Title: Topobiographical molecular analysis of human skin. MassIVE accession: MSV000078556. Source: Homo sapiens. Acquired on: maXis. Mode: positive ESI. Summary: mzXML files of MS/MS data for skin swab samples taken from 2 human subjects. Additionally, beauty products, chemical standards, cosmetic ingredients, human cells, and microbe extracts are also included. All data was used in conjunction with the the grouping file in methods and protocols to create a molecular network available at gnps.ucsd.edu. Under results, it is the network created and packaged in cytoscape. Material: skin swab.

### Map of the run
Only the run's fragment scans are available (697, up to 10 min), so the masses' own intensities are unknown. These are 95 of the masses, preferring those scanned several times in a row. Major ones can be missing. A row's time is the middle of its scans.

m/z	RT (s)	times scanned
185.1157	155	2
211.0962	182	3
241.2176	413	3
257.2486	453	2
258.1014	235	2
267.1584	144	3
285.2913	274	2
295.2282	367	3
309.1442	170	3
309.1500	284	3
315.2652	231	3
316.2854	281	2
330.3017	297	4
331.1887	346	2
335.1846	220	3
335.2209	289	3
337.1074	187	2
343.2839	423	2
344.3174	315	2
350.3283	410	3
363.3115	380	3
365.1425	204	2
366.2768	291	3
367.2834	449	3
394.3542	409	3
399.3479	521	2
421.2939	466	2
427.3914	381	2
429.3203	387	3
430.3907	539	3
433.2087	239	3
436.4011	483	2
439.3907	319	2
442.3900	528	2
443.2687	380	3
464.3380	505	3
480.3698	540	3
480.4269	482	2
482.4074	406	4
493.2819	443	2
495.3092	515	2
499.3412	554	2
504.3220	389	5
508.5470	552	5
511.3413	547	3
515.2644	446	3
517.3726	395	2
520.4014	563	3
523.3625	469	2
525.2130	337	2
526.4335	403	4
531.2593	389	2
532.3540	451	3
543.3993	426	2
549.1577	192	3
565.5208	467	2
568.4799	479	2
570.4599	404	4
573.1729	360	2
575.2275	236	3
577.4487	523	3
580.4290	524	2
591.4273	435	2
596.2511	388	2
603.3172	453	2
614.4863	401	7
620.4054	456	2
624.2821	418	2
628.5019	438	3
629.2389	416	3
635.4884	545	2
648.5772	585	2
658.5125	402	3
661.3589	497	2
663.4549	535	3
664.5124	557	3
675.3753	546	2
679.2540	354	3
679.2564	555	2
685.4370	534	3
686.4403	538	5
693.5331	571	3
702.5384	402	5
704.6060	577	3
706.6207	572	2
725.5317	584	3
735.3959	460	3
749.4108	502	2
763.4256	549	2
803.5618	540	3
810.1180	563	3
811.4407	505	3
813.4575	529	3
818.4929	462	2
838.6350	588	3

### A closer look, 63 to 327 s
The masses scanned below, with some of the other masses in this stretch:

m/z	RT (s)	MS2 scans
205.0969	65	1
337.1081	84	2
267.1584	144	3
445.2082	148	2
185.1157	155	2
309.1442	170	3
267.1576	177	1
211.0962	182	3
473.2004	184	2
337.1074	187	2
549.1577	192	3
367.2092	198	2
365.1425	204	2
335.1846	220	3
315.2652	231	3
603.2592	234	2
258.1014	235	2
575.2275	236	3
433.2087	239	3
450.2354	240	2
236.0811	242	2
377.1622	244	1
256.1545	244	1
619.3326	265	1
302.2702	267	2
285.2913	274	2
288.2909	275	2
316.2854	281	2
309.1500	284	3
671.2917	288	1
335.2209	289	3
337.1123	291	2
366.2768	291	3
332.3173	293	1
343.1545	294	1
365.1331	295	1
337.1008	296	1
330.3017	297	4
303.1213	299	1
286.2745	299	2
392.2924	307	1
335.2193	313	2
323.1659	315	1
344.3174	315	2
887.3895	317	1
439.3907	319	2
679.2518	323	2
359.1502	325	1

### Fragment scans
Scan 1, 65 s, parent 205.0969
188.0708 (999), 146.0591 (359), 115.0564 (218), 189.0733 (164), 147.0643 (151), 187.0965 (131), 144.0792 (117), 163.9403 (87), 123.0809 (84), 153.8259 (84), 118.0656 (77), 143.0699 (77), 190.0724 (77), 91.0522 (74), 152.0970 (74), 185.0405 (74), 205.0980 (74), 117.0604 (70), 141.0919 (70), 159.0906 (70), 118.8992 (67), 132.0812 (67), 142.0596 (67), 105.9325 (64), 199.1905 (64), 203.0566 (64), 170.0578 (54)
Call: Ion formula C11H13N2O2+; adduct and structure open.
Peak assignments: 91.0522 C7H7+ loss of C4H6N2O2; 118.0656 C8H8N+ loss of C3H5NO2; 123.0809 C8H11O+ loss of C3H2N2O; 132.0812 C9H10N+ loss of C2H3NO2; 144.0792 C10H10N+ loss of CH3NO2; 146.0591 C9H8NO+ loss of C2H5NO; 159.0906 C10H11N2+ loss of CH2O2; 170.0578 C11H8NO+ loss of H2O + NH3; 188.0708 C11H10NO2+ loss of NH3; 205.0980 C11H13N2O2+ (precursor)
Ranked candidates for C11H12N2O2 [M+H]+: Tryptophan, NC(Cc1c[nH]c2ccccc12)C(=O)O: 0.24; other: 0.76

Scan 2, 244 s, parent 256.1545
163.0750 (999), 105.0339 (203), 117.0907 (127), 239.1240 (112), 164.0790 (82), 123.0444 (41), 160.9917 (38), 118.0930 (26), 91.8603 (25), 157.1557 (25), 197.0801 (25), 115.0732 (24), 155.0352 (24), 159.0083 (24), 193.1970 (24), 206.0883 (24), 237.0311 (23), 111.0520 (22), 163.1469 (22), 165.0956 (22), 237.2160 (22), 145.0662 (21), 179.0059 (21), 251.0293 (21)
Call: Likely formula C13H18O4 ([M+NH4]+, ion C13H22NO4+). Class: Benzene and substituted derivatives.
Peak assignments: 105.0339 C7H5O+; 117.0907 C6H13O2+ loss of C7H9NO2; 123.0444 C7H7O2+ loss of C6H15NO2; 163.0750 C10H11O2+; 239.1240 C13H19O4+ loss of NH3
Ranked candidates for C13H18O4 [M+NH4]+: 1-(2-hydroxypropoxy)propan-2-yl benzoate, CC(O)COCC(C)OC(=O)c1ccccc1: 0.28; 1-(1-hydroxypropan-2-yloxy)propan-2-yl benzoate, CC(CO)OCC(C)OC(=O)c1ccccc1: 0.09; 2-(2-hydroxypropoxy)propyl benzoate, CC(O)COC(C)COC(=O)c1ccccc1: 0.07; 2-(1-hydroxypropan-2-yloxy)propyl benzoate, CC(CO)OC(C)COC(=O)c1ccccc1: 0.03; other: 0.53

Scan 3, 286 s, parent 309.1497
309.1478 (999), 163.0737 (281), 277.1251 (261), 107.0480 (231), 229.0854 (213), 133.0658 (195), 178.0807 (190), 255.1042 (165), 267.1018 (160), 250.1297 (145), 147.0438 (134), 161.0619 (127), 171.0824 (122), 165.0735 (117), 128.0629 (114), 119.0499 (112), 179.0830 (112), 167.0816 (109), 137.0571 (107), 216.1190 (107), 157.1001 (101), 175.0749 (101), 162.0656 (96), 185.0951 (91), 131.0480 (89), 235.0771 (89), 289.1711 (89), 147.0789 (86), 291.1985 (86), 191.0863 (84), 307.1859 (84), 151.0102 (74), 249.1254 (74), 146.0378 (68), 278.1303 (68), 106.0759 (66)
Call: Ion formula probably C20H21O3+.

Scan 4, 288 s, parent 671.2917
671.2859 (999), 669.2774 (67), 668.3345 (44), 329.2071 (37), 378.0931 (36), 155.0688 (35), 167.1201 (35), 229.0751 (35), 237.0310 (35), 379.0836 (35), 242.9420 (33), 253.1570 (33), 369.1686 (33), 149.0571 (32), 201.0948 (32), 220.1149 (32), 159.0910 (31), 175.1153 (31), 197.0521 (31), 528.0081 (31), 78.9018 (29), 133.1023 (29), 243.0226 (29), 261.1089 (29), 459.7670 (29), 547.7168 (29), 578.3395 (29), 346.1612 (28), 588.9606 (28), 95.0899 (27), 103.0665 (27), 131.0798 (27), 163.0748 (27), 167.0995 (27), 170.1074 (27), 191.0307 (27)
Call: Ion formula probably C30H48NaO15+. This ion alone may not settle the call.

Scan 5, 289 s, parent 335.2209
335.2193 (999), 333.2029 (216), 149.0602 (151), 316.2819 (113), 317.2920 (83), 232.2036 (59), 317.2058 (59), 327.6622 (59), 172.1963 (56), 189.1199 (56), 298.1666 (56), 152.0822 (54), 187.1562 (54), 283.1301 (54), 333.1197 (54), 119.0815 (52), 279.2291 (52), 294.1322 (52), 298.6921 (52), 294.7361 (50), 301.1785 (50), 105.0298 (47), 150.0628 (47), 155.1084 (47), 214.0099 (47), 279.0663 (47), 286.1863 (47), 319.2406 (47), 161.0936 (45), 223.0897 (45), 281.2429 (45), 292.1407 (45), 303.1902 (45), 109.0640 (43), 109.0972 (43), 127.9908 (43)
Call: Ion formula probably C20H31O4+. A better scan would help confirm this.

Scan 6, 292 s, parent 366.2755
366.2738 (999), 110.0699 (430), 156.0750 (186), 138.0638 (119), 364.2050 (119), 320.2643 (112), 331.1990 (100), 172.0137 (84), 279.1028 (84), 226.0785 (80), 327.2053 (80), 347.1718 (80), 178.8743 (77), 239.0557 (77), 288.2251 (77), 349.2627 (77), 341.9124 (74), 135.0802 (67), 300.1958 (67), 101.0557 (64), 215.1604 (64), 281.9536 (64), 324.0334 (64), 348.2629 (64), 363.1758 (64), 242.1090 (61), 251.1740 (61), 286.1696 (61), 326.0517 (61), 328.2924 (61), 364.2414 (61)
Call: Tentatively C14:0 N-Acyl Histidine, CCCCCCCCCCCCCC(=O)NC(Cc1cnc[nH]1)C(=O)O or a related isomer (C20H35N3O3, [M+H]+).

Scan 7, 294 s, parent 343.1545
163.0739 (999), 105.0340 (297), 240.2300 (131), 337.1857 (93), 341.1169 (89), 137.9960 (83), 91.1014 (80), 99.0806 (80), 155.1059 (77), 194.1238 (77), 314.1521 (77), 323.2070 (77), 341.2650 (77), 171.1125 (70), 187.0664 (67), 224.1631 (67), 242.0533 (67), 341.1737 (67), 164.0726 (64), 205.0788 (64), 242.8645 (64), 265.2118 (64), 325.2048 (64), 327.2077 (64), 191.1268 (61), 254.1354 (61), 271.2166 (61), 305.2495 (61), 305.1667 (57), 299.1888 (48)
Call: Tentatively Di(propylene glycol) dibenzoate, CC(COCC(C)OC(=O)c1ccccc1)OC(=O)c1ccccc1 (C20H22O5, [M+H]+).
Peak assignments: 99.0806 C6H11O+; 105.0340 C7H5O+; 155.1059 C9H15O2+ loss of C11H8O3; 163.0739 C10H11O2+ loss of C10H12O3
Ranked candidates for C20H22O5 [M+H]+: Di(propylene glycol) dibenzoate, CC(COCC(C)OC(=O)c1ccccc1)OC(=O)c1ccccc1: 0.54; 2-(2-benzoyloxypropoxy)propyl benzoate, CC(COC(=O)c1ccccc1)OCC(C)OC(=O)c1ccccc1: 0.08; 3-(3-benzoyloxypropoxy)propyl benzoate, O=C(OCCCOCCCOC(=O)c1ccccc1)c1ccccc1: 0.07; other: 0.31

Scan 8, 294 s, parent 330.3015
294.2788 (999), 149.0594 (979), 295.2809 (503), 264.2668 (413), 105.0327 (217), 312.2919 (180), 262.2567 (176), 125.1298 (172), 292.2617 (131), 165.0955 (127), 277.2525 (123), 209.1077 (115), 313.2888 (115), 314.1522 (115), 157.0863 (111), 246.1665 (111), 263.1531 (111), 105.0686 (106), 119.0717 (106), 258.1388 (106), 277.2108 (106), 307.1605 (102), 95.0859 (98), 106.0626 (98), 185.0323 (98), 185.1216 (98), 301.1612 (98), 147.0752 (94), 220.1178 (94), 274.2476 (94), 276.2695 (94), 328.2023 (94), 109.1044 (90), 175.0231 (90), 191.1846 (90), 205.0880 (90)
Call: Ion formula probably C19H40NO3+.

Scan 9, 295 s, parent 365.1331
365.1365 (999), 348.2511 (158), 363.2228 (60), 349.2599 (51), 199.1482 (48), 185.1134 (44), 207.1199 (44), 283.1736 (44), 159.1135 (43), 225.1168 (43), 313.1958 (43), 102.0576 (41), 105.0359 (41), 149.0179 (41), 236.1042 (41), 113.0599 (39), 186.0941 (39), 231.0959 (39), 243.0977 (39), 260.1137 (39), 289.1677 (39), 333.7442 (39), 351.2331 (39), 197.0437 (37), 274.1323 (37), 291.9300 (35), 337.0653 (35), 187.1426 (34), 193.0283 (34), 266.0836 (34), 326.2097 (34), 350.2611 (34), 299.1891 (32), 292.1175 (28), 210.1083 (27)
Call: Ion formula probably C20H22NaO5+. This ion alone may not settle the call.

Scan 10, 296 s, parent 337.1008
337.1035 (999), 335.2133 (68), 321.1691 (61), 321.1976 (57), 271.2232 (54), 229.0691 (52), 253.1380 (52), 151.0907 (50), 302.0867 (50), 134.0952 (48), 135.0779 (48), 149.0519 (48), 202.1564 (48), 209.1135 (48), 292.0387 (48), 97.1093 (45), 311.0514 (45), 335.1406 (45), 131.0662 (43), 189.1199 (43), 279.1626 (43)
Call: Ion formula probably C18H18NaO5+. This ion alone may not settle the call.

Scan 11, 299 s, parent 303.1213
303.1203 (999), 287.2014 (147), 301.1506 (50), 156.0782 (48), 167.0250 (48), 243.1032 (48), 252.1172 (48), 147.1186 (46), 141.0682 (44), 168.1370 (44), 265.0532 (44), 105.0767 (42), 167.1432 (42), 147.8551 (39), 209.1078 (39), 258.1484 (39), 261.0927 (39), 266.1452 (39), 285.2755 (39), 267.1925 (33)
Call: Ion formula probably C15H20NaO5+. This ion alone may not settle the call.

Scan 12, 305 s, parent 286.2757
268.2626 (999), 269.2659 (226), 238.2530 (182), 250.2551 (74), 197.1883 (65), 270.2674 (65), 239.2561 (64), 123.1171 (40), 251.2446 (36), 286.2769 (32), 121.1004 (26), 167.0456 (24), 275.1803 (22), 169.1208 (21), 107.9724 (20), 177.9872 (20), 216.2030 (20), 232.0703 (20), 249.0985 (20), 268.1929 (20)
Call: Ion formula probably C17H36NO2+. A better scan would help confirm this.
Peak assignments: 123.1171 C9H15+; 197.1883 C13H25O+ loss of C4H11NO; 238.2530 C16H32N+ loss of CH4O2; 268.2626 C17H34NO+ loss of H2O

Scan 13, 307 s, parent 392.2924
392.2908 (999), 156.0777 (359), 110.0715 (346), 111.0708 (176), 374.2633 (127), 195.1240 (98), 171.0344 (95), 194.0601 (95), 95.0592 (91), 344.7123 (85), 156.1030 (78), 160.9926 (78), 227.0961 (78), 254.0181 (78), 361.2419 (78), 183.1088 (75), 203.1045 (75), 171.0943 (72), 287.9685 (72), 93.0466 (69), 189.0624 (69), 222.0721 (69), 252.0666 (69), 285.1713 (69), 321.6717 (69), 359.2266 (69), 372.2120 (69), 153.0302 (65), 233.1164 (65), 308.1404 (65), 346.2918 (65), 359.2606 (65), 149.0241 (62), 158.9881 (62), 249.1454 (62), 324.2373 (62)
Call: Likely formula C22H37N3O3 ([M+H]+, ion C22H38N3O3+).

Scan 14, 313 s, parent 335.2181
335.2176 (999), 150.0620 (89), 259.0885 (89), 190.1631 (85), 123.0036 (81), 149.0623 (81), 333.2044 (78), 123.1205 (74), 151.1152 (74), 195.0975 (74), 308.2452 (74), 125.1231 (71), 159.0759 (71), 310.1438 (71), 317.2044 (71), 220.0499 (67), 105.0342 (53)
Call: Ion formula probably C20H31O4+. A better scan would help confirm this.

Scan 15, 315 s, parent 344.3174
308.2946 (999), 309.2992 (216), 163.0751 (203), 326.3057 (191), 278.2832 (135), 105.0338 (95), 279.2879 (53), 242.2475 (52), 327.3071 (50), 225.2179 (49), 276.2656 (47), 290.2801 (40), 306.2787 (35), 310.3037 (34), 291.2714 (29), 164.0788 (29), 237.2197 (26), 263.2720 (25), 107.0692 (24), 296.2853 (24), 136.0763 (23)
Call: Likely formula C20H41NO3 ([M+H]+, ion C20H42NO3+).
Peak assignments: 225.2179 C15H29O+ loss of C5H13NO2; 242.2475 C15H32NO+ loss of C5H10O2; 276.2656 C19H34N+; 278.2832 C19H36N+; 290.2801 C20H36N+ loss of 3 H2O; 308.2946 C20H38NO+ loss of 2 H2O; 326.3057 C20H40NO2+ loss of H2O

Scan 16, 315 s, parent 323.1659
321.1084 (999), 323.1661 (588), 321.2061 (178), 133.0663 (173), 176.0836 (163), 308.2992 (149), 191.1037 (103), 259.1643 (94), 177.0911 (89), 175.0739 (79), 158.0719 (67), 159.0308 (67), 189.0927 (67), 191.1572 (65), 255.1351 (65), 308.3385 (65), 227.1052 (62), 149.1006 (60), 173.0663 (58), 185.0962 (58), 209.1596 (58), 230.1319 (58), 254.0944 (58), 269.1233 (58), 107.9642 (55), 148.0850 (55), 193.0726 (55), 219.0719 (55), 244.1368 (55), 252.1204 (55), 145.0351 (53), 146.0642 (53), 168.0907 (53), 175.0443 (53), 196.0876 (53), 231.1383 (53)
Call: Ion formula probably C21H23O3+. A better scan would help confirm this.

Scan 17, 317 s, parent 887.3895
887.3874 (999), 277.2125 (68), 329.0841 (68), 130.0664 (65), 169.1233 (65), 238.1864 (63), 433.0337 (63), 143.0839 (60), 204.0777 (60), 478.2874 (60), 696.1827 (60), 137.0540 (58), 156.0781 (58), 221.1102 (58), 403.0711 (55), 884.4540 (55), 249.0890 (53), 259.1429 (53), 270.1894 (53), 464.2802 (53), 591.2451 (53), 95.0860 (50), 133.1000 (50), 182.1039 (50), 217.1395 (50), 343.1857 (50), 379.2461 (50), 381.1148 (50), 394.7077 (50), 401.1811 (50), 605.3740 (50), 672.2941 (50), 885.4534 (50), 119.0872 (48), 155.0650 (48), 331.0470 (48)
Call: Likely formula C40H64O20 ([M+Na]+, ion C40H64NaO20+). This ion alone may not settle the call.
Peak assignments: 95.0860 C7H11+; 133.1000 C10H13+; 169.1233 C10H17O2+; 887.3874 C40H64NaO20+ (precursor)

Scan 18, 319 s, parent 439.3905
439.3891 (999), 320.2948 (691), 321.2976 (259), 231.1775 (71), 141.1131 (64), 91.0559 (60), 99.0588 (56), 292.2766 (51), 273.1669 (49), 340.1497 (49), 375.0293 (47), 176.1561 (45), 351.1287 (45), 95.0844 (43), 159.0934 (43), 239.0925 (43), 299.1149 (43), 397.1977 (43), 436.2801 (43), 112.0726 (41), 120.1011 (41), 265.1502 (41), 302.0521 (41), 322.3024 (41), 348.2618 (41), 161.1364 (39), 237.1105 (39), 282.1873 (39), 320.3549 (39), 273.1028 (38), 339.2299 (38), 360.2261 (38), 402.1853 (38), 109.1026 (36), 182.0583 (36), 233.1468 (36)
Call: Tentatively CCCCCC=CCC=CCCCCCCCC(=O)NCCC[N+](C)(C)CC(O)CO or a related isomer (C26H51N2O3, [M]+). Class: Fatty Acyls. A better scan would help confirm this.
Peak assignments: 95.0844 C7H11+; 120.1011 C5H14NO2+; 320.2948 C21H38NO+ loss of C5H13NO2; 439.3891 C26H51N2O3+ (precursor)

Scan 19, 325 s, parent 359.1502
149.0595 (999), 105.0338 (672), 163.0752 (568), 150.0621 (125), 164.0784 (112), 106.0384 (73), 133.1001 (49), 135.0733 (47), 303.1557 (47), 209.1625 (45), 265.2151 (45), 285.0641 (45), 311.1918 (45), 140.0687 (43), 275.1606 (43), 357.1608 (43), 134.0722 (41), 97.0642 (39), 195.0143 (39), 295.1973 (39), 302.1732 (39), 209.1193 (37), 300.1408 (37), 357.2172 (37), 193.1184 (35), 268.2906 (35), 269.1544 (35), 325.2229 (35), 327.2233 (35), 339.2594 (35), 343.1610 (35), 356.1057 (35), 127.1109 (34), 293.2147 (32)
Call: Likely Triethylene glycol dibenzoate, O=C(OCCOCCOCCOC(=O)c1ccccc1)c1ccccc1 or a close isomer (C20H22O6, [M+H]+). Class: Benzene and substituted derivatives.
Peak assignments: 105.0338 C7H5O+; 133.1001 C10H13+; 149.0595 C9H9O2+; 163.0752 C10H11O2+ loss of C10H12O4; 275.1606 C17H23O3+ loss of C3O3; 303.1557 C18H23O4+ loss of C2O2
Ranked candidates for C20H22O6 [M+H]+: Triethylene glycol dibenzoate, O=C(OCCOCCOCCOC(=O)c1ccccc1)c1ccccc1: 0.23; other: 0.77

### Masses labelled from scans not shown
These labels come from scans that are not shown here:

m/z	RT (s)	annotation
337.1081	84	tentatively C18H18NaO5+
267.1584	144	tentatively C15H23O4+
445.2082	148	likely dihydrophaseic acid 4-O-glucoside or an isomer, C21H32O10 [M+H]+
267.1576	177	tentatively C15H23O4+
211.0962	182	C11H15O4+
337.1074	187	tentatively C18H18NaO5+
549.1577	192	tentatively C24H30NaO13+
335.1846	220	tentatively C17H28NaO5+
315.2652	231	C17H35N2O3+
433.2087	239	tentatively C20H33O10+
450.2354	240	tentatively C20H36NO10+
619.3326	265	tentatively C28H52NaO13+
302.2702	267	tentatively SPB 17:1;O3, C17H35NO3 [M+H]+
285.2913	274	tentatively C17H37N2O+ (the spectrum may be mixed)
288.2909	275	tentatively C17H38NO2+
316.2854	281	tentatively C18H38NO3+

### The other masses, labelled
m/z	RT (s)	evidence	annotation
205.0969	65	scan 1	C11H13N2O2+
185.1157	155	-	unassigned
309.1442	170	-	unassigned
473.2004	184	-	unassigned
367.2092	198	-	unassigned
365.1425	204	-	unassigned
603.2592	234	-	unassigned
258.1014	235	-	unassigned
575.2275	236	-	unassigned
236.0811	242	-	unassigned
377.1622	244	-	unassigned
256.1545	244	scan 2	probably C13H18O4 [M+NH4]+
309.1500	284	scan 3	tentatively C20H21O3+
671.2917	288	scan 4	tentatively C30H48NaO15+
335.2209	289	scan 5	tentatively C20H31O4+
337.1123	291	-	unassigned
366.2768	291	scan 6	tentatively C14:0 N-Acyl Histidine or an isomer, C20H35N3O3 [M+H]+
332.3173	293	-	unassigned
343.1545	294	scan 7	tentatively Di(propylene glycol) dibenzoate, C20H22O5 [M+H]+, usually a lab contaminant
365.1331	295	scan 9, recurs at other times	tentatively C20H22NaO5+ (perhaps background, or a peak's tail)
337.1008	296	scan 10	tentatively C18H18NaO5+
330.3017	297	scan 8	tentatively C19H40NO3+
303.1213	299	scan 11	tentatively C15H20NaO5+
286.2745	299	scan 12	tentatively C17H36NO2+
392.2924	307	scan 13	probably C22H37N3O3 [M+H]+
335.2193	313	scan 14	tentatively C20H31O4+
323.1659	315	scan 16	tentatively C21H23O3+
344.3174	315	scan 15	probably C20H41NO3 [M+H]+
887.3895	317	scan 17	probably C40H64O20 [M+Na]+
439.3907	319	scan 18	tentatively CCCCCC=CCC=CCCCCCCCC(=O)NCCC[N+](C)(C)CC(O)CO or an isomer, C26H51N2O3 [M]+, usually a lab contaminant
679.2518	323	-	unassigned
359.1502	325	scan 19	likely Triethylene glycol dibenzoate or an isomer, C20H22O6 [M+H]+, usually a lab contaminant